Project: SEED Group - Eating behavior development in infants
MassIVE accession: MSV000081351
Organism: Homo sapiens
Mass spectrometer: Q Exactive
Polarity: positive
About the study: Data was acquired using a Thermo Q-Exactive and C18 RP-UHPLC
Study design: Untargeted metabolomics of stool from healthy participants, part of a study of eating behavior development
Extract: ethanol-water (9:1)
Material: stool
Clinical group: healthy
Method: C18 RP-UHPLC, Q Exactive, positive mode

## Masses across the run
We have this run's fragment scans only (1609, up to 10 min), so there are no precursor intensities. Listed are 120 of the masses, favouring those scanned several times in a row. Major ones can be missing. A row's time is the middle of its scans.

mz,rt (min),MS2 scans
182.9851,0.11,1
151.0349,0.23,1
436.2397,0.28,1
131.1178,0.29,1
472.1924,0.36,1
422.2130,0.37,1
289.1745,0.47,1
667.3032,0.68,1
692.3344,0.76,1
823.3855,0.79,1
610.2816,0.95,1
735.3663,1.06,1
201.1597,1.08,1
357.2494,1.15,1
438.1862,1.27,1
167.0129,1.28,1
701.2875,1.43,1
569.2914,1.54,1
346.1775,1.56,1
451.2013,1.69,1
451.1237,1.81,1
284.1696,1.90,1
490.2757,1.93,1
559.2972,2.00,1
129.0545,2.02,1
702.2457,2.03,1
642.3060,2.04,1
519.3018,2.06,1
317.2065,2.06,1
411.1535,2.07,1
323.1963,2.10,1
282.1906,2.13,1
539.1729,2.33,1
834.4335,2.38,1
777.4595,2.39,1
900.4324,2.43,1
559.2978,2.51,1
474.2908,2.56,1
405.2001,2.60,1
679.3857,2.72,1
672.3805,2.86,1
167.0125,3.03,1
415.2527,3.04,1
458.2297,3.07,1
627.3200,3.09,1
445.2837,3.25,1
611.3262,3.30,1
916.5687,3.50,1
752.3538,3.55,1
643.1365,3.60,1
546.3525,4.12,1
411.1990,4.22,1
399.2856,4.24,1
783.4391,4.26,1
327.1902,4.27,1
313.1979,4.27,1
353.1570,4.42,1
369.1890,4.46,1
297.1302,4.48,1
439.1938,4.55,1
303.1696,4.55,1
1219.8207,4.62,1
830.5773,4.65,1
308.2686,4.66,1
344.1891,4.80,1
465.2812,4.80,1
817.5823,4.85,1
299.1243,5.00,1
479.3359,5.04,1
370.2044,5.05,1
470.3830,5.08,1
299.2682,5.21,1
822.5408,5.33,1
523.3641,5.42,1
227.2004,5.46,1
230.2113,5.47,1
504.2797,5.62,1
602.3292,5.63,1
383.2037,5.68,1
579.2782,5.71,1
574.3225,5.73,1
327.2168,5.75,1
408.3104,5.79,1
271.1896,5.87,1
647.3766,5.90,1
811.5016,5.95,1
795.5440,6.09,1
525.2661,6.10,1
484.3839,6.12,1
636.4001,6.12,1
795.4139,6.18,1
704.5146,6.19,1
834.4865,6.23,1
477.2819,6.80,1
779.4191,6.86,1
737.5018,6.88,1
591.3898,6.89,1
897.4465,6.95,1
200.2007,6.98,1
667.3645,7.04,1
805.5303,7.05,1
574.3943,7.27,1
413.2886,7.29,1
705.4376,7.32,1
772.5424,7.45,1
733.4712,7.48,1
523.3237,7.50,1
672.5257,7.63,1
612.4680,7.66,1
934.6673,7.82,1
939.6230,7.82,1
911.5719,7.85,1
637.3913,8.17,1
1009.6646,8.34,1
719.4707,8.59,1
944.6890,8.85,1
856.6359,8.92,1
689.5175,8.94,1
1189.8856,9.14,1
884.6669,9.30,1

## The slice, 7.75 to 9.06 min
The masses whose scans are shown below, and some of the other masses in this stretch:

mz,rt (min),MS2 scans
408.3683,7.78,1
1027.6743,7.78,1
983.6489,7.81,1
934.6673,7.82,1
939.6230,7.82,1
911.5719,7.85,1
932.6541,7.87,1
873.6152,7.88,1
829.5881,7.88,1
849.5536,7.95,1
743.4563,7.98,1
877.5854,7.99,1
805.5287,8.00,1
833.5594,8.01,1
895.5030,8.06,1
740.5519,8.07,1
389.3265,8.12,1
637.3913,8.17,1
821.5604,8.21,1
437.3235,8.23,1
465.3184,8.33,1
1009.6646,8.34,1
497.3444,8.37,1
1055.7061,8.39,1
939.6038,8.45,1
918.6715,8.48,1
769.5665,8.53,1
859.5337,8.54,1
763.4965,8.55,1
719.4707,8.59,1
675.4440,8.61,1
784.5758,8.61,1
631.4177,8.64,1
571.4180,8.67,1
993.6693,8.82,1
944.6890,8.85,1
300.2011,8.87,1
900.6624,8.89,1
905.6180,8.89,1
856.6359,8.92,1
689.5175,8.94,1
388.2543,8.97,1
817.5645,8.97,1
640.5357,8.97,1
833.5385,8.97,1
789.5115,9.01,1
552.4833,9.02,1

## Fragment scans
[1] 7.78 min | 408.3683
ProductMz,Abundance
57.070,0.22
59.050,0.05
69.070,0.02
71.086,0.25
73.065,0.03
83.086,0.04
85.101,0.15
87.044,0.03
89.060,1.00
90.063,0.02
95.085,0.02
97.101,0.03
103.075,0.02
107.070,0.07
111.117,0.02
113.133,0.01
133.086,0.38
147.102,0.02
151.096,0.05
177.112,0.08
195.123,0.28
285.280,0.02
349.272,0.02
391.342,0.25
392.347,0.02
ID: [M+NH4]+ of C22H46O5; a weak lead is 2-[2-[2-(2-tetradecoxyethoxy)ethoxy]ethoxy]ethanol, CCCCCCCCCCCCCCOCCOCCOCCOCCO or something close to it.
Peaks: m/z 57.070 C4H9+; m/z 59.050 C3H7O+; m/z 71.086 C5H11+; m/z 83.086 C6H11+; m/z 85.101 C6H13+; m/z 107.070 C4H11O3+; m/z 151.096 C6H15O4+; m/z 195.123 C8H19O5+; m/z 391.342 C22H47O5+

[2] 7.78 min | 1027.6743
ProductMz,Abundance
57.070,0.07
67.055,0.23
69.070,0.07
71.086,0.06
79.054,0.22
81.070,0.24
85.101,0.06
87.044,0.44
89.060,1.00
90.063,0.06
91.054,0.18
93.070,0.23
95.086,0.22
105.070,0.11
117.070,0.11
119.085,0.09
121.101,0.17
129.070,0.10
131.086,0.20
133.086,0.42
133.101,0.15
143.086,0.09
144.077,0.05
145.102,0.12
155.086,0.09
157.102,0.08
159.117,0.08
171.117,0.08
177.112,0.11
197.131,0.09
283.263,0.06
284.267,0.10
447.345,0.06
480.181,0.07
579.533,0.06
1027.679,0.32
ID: C50H100NaO19+; most likely C50H100O19 as [M+Na]+. No structure assigned. Another ion of the same compound would help confirm this.
Peaks: m/z 57.070 C4H9+; m/z 67.055 C5H7+; m/z 69.070 C5H9+; m/z 71.086 C5H11+; m/z 79.054 C6H7+; m/z 81.070 C6H9+; m/z 85.101 C6H13+; m/z 87.044 C4H7O2+; m/z 89.060 C4H9O2+; m/z 91.054 C7H7+; m/z 93.070 C7H9+; m/z 95.086 C7H11+; m/z 105.070 C8H9+; m/z 117.070 C9H9+; m/z 119.085 C9H11+; m/z 121.101 C9H13+; m/z 129.070 C10H9+; m/z 131.086 C10H11+; m/z 143.086 C11H11+; m/z 145.102 C11H13+; m/z 155.086 C12H11+; m/z 157.102 C12H13+; m/z 159.117 C12H15+; m/z 171.117 C13H15+; m/z 177.112 C8H17O4+; m/z 283.263 C18H35O2+; m/z 1027.679 C50H100NaO19+ (precursor)

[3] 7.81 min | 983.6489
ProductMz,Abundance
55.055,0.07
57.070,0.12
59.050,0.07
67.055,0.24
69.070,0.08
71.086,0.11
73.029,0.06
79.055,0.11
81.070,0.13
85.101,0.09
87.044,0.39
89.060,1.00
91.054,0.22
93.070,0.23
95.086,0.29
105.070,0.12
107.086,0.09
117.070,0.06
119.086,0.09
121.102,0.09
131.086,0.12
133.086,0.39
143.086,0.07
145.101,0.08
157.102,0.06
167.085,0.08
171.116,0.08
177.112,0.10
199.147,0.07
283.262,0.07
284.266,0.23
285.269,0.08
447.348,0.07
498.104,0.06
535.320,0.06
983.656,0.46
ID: Ion formula probably C48H96NaO18+. Another ion of the same compound would help confirm this.
Peaks: m/z 55.055 C4H7+; m/z 57.070 C4H9+; m/z 59.050 C3H7O+; m/z 67.055 C5H7+; m/z 69.070 C5H9+; m/z 71.086 C5H11+; m/z 73.029 C3H5O2+; m/z 79.055 C6H7+; m/z 81.070 C6H9+; m/z 85.101 C6H13+; m/z 87.044 C4H7O2+; m/z 89.060 C4H9O2+; m/z 91.054 C7H7+; m/z 93.070 C7H9+; m/z 95.086 C7H11+; m/z 105.070 C8H9+; m/z 107.086 C8H11+; m/z 117.070 C9H9+; m/z 119.086 C9H11+; m/z 121.102 C9H13+; m/z 131.086 C10H11+; m/z 143.086 C11H11+; m/z 145.101 C11H13+; m/z 157.102 C12H13+; m/z 167.085 C13H11+; m/z 171.116 C13H15+; m/z 177.112 C8H17O4+; m/z 283.262 C18H35O2+; m/z 447.348 C28H47O4+; m/z 983.656 C48H96NaO18+ (precursor)

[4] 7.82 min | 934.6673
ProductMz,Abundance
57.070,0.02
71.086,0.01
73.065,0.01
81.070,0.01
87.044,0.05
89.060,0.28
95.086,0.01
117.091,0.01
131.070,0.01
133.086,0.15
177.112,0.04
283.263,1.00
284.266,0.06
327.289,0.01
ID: [M+NH4]+ of C46H92O17; probably CCCCCCCCCCCCCCCC(=O)OCCOCCOCCOCCOCCOCCOCCOCCOCCOCCOCCOCCOCCOCCOCCO or a near isomer.
Peaks: m/z 87.044 C4H7O2+; m/z 89.060 C4H9O2+; m/z 283.263 C18H35O2+

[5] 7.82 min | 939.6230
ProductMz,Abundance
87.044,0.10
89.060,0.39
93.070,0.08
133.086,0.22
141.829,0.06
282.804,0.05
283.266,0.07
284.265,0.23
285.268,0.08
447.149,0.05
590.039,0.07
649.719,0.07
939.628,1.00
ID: Comes out with scan 4, and the two masses fit one molecule, C46H92O17, as [M+NH4]+ there and [M+Na]+ here. The ion is then C46H92NaO17+.
Peaks: m/z 87.044 C4H7O2+; m/z 89.060 C4H9O2+; m/z 93.070 C7H9+; m/z 939.628 C46H92NaO17+ (precursor)
Structure candidates for C46H92O17 [M+Na]+, most likely first: CCCCCCCCCCCCCCCC(=O)OCCOCCOCCOCCOCCOCCOCCOCCOCCOCCOCCOCCOCCOCCOCCO (0.12); not listed (0.88)

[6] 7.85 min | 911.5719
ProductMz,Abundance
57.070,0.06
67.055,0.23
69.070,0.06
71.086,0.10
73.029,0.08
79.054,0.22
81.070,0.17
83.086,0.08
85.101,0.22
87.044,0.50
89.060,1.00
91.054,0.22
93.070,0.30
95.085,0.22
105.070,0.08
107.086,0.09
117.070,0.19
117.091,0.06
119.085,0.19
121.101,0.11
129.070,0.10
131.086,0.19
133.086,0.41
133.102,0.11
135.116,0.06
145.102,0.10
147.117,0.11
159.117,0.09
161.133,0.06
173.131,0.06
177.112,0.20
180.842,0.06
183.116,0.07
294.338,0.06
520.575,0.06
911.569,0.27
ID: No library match. Formula: undetermined. Small ions: 159.117 C12H15+, 147.117 C11H15+, 145.102 C11H13+, 135.116 C10H15+, 131.086 C10H11+, 129.070 C10H9+, 121.101 C9H13+, 119.085 C9H11+, 117.091 C6H13O2+, 117.070 C9H9+, 107.086 C8H11+, 105.070 C8H9+, 95.085 C7H11+, 93.070 C7H9+, 91.054 C7H7+, 89.060 C4H9O2+, 87.044 C4H7O2+, 85.101 C6H13+, 83.086 C6H11+, 81.070 C6H9+, 79.054 C6H7+, 73.029 C3H5O2+, 71.086 C5H11+, 69.070 C5H9+, 67.055 C5H7+, 57.070 C4H9+. Often a marker: 91.054 (benzyl or tropylium), 89.060 (polyethylene glycol unit); isomers are possible.

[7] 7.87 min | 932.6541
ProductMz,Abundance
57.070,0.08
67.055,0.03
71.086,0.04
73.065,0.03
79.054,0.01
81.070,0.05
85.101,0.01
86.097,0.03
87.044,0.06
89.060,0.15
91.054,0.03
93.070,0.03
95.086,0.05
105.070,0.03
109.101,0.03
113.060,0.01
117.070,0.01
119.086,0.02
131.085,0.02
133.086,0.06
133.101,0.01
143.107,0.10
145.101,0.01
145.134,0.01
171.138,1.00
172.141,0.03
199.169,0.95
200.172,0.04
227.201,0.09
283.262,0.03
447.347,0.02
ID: Ion formula probably C46H94NO17+.
Peaks: m/z 57.070 C4H9+; m/z 81.070 C6H9+; m/z 87.044 C4H7O2+; m/z 89.060 C4H9O2+; m/z 95.086 C7H11+; m/z 143.107 C8H15O2+; m/z 171.138 C10H19O2+; m/z 199.169 C12H23O2+; m/z 227.201 C14H27O2+
Structure candidates for C46H90O17 [M+NH4]+, most likely first: CCCCCCCCCC(=O)OCCOCCOCCOCCOCCOCCOCCOCCOCCOCCOCCOCCOCCOCCOC(=O)CCCCCCC (in silico) (0.08); CCCCCCCCCC(=O)OCCOCCOCCOCCOCCOCCOCCOCCOCCOCCOCCOCCOCCOCCOC(=O)C(CC)CCCC (in silico) (0.04); not listed (0.88)

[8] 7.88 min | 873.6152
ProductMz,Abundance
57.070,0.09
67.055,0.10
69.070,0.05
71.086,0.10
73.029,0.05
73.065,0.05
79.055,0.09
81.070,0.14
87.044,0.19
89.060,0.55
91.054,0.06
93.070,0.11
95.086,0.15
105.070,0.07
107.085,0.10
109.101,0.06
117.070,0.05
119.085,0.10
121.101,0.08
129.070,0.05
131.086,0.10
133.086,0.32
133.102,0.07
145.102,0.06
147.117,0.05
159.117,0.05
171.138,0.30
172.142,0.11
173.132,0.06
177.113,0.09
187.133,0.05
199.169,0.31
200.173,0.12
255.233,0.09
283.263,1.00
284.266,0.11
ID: [M+H]+ of C44H88O16; a weak lead is CCCCCCCCCCCCCCCC(=O)OCCOCCOCCOCCOCCOCCOCCOCCOCCOCCOCCOCCOCCOCCO or something close to it. This scan alone may not settle the call.
Peaks: m/z 57.070 C4H9+; m/z 67.055 C5H7+; m/z 69.070 C5H9+; m/z 71.086 C5H11+; m/z 73.029 C3H5O2+; m/z 73.065 C4H9O+; m/z 79.055 C6H7+; m/z 81.070 C6H9+; m/z 87.044 C4H7O2+; m/z 89.060 C4H9O2+; m/z 91.054 C7H7+; m/z 93.070 C7H9+; m/z 95.086 C7H11+; m/z 105.070 C8H9+; m/z 107.085 C8H11+; m/z 109.101 C8H13+; m/z 117.070 C9H9+; m/z 119.085 C9H11+; m/z 121.101 C9H13+; m/z 129.070 C10H9+; m/z 131.086 C10H11+; m/z 145.102 C11H13+; m/z 147.117 C11H15+; m/z 159.117 C12H15+; m/z 171.138 C10H19O2+; m/z 173.132 C13H17+; m/z 177.113 C8H17O4+; m/z 187.133 C10H19O3+; m/z 199.169 C12H23O2+; m/z 255.233 C16H31O2+; m/z 283.263 C18H35O2+

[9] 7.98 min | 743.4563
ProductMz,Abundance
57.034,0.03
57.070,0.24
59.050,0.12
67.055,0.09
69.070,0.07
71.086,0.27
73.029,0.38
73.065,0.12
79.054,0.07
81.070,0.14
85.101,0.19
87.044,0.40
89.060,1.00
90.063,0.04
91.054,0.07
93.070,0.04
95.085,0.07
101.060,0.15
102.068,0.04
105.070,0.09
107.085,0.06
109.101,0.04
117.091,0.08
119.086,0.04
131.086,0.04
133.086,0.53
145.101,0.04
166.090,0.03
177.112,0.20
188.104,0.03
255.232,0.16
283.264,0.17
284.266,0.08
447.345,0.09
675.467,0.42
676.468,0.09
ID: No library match. Ranked ion formulas (unconfirmed): C39H67O13+, score 0.69. If right, neutral C39H66O13, [M+H]+. If C39H67O13+: assigned product ions: 447.345 C28H47O4+, 283.264 C18H35O2+, 255.232 C16H31O2+, 177.112 C8H17O4+, 117.091 C6H13O2+, 109.101 C8H13+, 107.085 C8H11+, 105.070 C8H9+, 101.060 C5H9O2+, 95.085 C7H11+, 93.070 C7H9+, 91.054 C7H7+, 89.060 C4H9O2+, 87.044 C4H7O2+, 85.101 C6H13+, 81.070 C6H9+, 79.054 C6H7+, 73.065 C4H9O+, 73.029 C3H5O2+, 71.086 C5H11+, 69.070 C5H9+, 67.055 C5H7+, 59.050 C3H7O+, 57.070 C4H9+.

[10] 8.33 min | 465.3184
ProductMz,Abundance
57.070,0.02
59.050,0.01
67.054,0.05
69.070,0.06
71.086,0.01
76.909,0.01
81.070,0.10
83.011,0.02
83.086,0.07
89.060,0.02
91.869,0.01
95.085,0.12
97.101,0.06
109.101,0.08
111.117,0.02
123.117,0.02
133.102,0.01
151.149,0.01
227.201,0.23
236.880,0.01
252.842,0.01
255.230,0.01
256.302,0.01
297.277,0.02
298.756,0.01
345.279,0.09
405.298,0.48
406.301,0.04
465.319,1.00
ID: C25H46NaO6+; most likely C25H46O6 as [M+Na]+. No structure assigned. This scan alone may not settle the call.
Peaks: m/z 57.070 C4H9+; m/z 67.054 C5H7+; m/z 69.070 C5H9+; m/z 81.070 C6H9+; m/z 83.011 C2H4NaO2+; m/z 83.086 C6H11+; m/z 95.085 C7H11+; m/z 97.101 C7H13+; m/z 109.101 C8H13+; m/z 123.117 C9H15+; m/z 227.201 C14H27O2+; m/z 345.279 C23H37O2+; m/z 405.298 C23H42NaO4+; m/z 465.319 C25H46NaO6+ (precursor)

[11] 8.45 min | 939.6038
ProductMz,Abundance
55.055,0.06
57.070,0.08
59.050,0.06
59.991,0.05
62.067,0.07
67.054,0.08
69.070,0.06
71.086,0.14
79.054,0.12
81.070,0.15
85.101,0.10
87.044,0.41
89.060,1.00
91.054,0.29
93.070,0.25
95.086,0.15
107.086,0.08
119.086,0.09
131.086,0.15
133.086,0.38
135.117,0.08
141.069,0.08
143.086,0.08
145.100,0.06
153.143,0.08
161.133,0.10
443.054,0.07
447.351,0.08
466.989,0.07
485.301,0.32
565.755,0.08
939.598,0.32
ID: Ion formula probably C46H92KO16+. Another ion of the same compound would help confirm this.
Peaks: m/z 55.055 C4H7+; m/z 57.070 C4H9+; m/z 59.050 C3H7O+; m/z 67.054 C5H7+; m/z 69.070 C5H9+; m/z 71.086 C5H11+; m/z 79.054 C6H7+; m/z 81.070 C6H9+; m/z 85.101 C6H13+; m/z 87.044 C4H7O2+; m/z 89.060 C4H9O2+; m/z 91.054 C7H7+; m/z 93.070 C7H9+; m/z 95.086 C7H11+; m/z 107.086 C8H11+; m/z 119.086 C9H11+; m/z 131.086 C10H11+; m/z 135.117 C10H15+; m/z 141.069 C11H9+; m/z 143.086 C11H11+; m/z 145.100 C11H13+; m/z 161.133 C12H17+; m/z 485.301 C28H46KO4+; m/z 939.598 C46H92KO16+ (precursor)

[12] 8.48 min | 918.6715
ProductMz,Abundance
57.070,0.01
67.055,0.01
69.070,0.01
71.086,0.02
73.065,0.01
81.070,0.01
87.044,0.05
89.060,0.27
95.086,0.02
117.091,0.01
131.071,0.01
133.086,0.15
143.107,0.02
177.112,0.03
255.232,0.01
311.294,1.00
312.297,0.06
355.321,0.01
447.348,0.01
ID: [M+NH4]+ of C46H92O16; probably CCCCCCCCCCCCCCCCCC(=O)OCCOCCOCCOCCOCCOCCOCCOCCOCCOCCOCCOCCOCCOCCO or a near isomer.
Peaks: m/z 87.044 C4H7O2+; m/z 89.060 C4H9O2+; m/z 311.294 C20H39O2+

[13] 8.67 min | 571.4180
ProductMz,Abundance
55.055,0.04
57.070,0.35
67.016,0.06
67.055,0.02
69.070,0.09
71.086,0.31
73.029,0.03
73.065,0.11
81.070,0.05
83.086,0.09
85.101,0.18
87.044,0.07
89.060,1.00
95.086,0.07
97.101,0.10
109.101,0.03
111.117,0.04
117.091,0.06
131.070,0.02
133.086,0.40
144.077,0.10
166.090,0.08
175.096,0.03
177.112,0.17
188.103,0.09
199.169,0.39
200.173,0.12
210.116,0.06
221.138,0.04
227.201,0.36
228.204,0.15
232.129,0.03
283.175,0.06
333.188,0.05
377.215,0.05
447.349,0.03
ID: C30H60NaO8+; most likely C30H60O8 as [M+Na]+. No structure assigned.
Peaks: m/z 57.070 C4H9+; m/z 67.016 C2H4NaO+; m/z 69.070 C5H9+; m/z 71.086 C5H11+; m/z 73.065 C4H9O+; m/z 81.070 C6H9+; m/z 83.086 C6H11+; m/z 85.101 C6H13+; m/z 87.044 C4H7O2+; m/z 95.086 C7H11+; m/z 97.101 C7H13+; m/z 111.117 C8H15+; m/z 117.091 C6H13O2+; m/z 199.169 C12H23O2+; m/z 227.201 C14H27O2+; m/z 283.175 C12H27O7+; m/z 333.188 C14H30NaO7+; m/z 377.215 C16H34NaO8+
Structure candidates for C30H60O8 [M+Na]+, most likely first: CCCCCCCCCCCCCCCCCC(=O)OCCOCCOCCOCCOCCOCCO (0.17); not listed (0.83)

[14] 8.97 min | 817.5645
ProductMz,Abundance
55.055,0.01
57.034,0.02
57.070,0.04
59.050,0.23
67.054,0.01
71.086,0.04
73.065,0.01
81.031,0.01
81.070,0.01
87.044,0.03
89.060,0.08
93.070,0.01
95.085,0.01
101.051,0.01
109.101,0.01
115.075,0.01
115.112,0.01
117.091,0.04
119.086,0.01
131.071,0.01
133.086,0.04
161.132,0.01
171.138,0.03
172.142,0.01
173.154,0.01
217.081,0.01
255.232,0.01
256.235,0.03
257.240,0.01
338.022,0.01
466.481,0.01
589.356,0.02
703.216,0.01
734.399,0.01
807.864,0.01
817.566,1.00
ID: [M+Na]+ of C42H82O13; a weak lead is CCCCCCCCCCCC(=O)OCCOCCOCCOCCOCCOCCOCCOCCOCCOCCOC(=O)CCCCCCCCC or something close to it. This scan alone may not settle the call.
Peaks: m/z 57.034 C3H5O+; m/z 57.070 C4H9+; m/z 59.050 C3H7O+; m/z 67.054 C5H7+; m/z 71.086 C5H11+; m/z 81.031 C3H6NaO+; m/z 81.070 C6H9+; m/z 87.044 C4H7O2+; m/z 89.060 C4H9O2+; m/z 95.085 C7H11+; m/z 115.075 C6H11O2+; m/z 115.112 C7H15O+; m/z 117.091 C6H13O2+; m/z 131.071 C6H11O3+; m/z 171.138 C10H19O2+; m/z 173.154 C10H21O2+; m/z 255.232 C16H31O2+; m/z 589.356 C28H54NaO11+; m/z 817.566 C42H82NaO13+ (precursor)

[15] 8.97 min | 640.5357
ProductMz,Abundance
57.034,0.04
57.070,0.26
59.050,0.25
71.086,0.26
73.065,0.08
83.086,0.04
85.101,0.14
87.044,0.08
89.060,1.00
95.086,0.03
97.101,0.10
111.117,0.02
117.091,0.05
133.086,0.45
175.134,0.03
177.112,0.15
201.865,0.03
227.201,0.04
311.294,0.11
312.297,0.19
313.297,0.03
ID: [M+NH4]+ of C34H70O9; a weak lead is CCCCCCCCCCCCCCCCCCOCCOCCOCCOCCOCCOCCOCCOCCO or something close to it. Likely class: Organooxygen compounds.
Peaks: m/z 57.034 C3H5O+; m/z 57.070 C4H9+; m/z 59.050 C3H7O+; m/z 71.086 C5H11+; m/z 73.065 C4H9O+; m/z 83.086 C6H11+; m/z 85.101 C6H13+; m/z 87.044 C4H7O2+; m/z 97.101 C7H13+; m/z 117.091 C6H13O2+; m/z 311.294 C20H39O2+

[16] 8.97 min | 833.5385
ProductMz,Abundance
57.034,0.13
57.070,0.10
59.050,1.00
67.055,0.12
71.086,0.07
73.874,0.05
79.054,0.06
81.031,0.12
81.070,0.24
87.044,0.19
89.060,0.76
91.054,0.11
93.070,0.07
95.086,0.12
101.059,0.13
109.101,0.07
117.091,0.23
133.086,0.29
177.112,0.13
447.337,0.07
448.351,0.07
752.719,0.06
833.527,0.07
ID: Comes out with scan 14, and the two masses fit one molecule, C42H82O13, as [M+Na]+ there and [M+K]+ here. So this ion is probably C42H82KO13+.
Peaks: m/z 57.034 C3H5O+; m/z 57.070 C4H9+; m/z 59.050 C3H7O+; m/z 67.055 C5H7+; m/z 71.086 C5H11+; m/z 79.054 C6H7+; m/z 81.070 C6H9+; m/z 87.044 C4H7O2+; m/z 89.060 C4H9O2+; m/z 91.054 C7H7+; m/z 93.070 C7H9+; m/z 95.086 C7H11+; m/z 101.059 C5H9O2+; m/z 109.101 C8H13+; m/z 117.091 C6H13O2+; m/z 177.112 C8H17O4+; m/z 447.337 C30H48K+

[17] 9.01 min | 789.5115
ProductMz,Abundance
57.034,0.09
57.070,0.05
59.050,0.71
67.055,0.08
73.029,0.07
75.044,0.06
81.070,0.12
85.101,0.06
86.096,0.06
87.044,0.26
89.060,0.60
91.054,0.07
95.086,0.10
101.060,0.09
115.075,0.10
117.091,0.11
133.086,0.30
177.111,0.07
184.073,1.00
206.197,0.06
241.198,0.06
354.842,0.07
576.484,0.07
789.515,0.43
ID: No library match. Formula: undetermined. Small ions: 95.086 C7H11+, 91.054 C7H7+, 89.060 C4H9O2+, 87.044 C4H7O2+, 86.096 C5H12N+, 85.101 C6H13+, 81.070 C6H9+, 75.044 C3H7O2+, 73.029 C3H5O2+, 67.055 C5H7+, 59.050 C3H7O+, 57.070 C4H9+, 57.034 C3H5O+. Often a marker: 89.060 (polyethylene glycol unit); isomers are possible.

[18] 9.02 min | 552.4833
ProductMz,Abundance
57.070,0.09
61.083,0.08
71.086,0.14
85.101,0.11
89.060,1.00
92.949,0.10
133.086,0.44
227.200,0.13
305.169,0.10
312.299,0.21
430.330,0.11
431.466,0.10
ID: C30H66NO7+; most likely C30H62O7 as [M+NH4]+. No structure assigned. Likely class: Organooxygen compounds.
Peaks: m/z 57.070 C4H9+; m/z 71.086 C5H11+; m/z 85.101 C6H13+; m/z 227.200 C14H27O2+
Structure candidates for C30H62O7 [M+NH4]+, most likely first: CCCCCCCCCCCCCCCCCCOCCOCCOCCOCCOCCOCCO (0.51); not listed (0.49)

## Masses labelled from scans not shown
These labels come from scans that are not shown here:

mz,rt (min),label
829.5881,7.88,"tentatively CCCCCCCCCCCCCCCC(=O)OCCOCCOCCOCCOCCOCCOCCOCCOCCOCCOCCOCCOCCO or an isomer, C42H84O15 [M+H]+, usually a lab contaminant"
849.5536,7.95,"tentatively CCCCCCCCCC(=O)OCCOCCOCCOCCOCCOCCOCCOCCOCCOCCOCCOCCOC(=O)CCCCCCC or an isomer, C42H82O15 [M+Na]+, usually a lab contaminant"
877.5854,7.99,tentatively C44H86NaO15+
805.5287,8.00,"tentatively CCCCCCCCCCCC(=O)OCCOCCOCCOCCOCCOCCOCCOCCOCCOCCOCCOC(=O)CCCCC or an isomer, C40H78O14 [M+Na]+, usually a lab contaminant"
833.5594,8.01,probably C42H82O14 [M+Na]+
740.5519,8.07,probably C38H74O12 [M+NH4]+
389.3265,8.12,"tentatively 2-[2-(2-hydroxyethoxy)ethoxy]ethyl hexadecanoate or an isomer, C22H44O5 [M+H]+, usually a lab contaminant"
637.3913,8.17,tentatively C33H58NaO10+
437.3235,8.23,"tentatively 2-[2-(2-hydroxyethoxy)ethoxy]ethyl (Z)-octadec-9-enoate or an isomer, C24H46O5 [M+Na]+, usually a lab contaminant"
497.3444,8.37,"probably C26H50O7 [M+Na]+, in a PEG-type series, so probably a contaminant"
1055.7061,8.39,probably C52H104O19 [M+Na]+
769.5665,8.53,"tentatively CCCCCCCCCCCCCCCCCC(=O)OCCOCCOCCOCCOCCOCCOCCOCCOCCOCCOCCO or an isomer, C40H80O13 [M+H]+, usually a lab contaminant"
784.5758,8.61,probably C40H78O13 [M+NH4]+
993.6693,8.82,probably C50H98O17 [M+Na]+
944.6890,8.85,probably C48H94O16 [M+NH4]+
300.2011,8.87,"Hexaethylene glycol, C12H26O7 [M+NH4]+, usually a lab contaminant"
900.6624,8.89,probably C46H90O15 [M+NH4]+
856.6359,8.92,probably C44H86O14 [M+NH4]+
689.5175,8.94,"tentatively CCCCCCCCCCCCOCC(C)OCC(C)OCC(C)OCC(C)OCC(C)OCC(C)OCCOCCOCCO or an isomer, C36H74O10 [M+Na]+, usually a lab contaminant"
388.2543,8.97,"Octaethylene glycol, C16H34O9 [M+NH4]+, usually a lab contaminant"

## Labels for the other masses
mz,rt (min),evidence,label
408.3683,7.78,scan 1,"tentatively 2-[2-[2-(2-tetradecoxyethoxy)ethoxy]ethoxy]ethanol or an isomer, C22H46O5 [M+NH4]+, usually a lab contaminant"
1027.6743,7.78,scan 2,probably C50H100O19 [M+Na]+
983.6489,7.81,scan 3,tentatively C48H96NaO18+
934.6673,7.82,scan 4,"likely CCCCCCCCCCCCCCCC(=O)OCCOCCOCCOCCOCCOCCOCCOCCOCCOCCOCCOCCOCCOCCOCCO or an isomer, C46H92O17 [M+NH4]+, usually a lab contaminant"
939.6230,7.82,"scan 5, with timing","probably [M+Na]+ of the molecule that gives 934.6673 (C46H92O17), usually a lab contaminant"
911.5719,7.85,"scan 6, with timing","probably [M+K]+ of the molecule that gives 873.6152 (C44H88O16), usually a lab contaminant"
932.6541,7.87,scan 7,tentatively C46H94NO17+
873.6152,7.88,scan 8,"tentatively CCCCCCCCCCCCCCCC(=O)OCCOCCOCCOCCOCCOCCOCCOCCOCCOCCOCCOCCOCCOCCO or an isomer, C44H88O16 [M+H]+, usually a lab contaminant"
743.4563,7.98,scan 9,unlabelled
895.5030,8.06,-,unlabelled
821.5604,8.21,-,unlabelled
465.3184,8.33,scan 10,probably C25H46O6 [M+Na]+
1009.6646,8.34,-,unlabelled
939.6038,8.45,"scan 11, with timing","probably [M+K]+ of the molecule that gives 918.6715 (C46H92O16), usually a lab contaminant"
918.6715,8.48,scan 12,"likely CCCCCCCCCCCCCCCCCC(=O)OCCOCCOCCOCCOCCOCCOCCOCCOCCOCCOCCOCCOCCOCCO or an isomer, C46H92O16 [M+NH4]+, usually a lab contaminant"
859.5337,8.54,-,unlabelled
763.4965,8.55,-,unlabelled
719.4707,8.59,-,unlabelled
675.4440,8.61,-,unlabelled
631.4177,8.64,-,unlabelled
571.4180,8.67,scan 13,probably C30H60O8 [M+Na]+
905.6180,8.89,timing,probably [M+Na]+ of the molecule that gives 900.6624 (C46H90O15)
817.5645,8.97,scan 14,"tentatively CCCCCCCCCCCC(=O)OCCOCCOCCOCCOCCOCCOCCOCCOCCOCCOC(=O)CCCCCCCCC or an isomer, C42H82O13 [M+Na]+, usually a lab contaminant"
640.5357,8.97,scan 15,"tentatively CCCCCCCCCCCCCCCCCCOCCOCCOCCOCCOCCOCCOCCOCCO or an isomer, C34H70O9 [M+NH4]+, usually a lab contaminant"
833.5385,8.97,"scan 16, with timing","probably [M+K]+ of the molecule that gives 817.5645 (C42H82O13), usually a lab contaminant"
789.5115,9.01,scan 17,unlabelled
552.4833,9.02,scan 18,probably C30H62O7 [M+NH4]+

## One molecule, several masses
- At 7.82 min, 2 masses probably come from one molecule, likely CCCCCCCCCCCCCCCC(=O)OCCOCCOCCOCCOCCOCCOCCOCCOCCOCCOCCOCCOCCOCCOCCO or an isomer (C46H92O17), usually a lab contaminant: 934.6673 [M+NH4]+ and 939.6230 [M+Na]+.
- At 7.88 min, 2 masses probably come from one molecule, tentatively CCCCCCCCCCCCCCCC(=O)OCCOCCOCCOCCOCCOCCOCCOCCOCCOCCOCCOCCOCCOCCO or an isomer (C44H88O16), usually a lab contaminant: 873.6152 [M+H]+ and 911.5719 [M+K]+.
- At 8.48 min, 2 masses probably come from one molecule, likely CCCCCCCCCCCCCCCCCC(=O)OCCOCCOCCOCCOCCOCCOCCOCCOCCOCCOCCOCCOCCOCCO or an isomer (C46H92O16), usually a lab contaminant: 918.6715 [M+NH4]+ and 939.6038 [M+K]+.
- At 8.89 min, 2 masses probably come from one molecule, C46H90O15: 900.6624 [M+NH4]+ and 905.6180 [M+Na]+.
- At 8.97 min, 2 masses probably come from one molecule, tentatively CCCCCCCCCCCC(=O)OCCOCCOCCOCCOCCOCCOCCOCCOCCOCCOC(=O)CCCCCCCCC or an isomer (C42H82O13), usually a lab contaminant: 817.5645 [M+Na]+ and 833.5385 [M+K]+.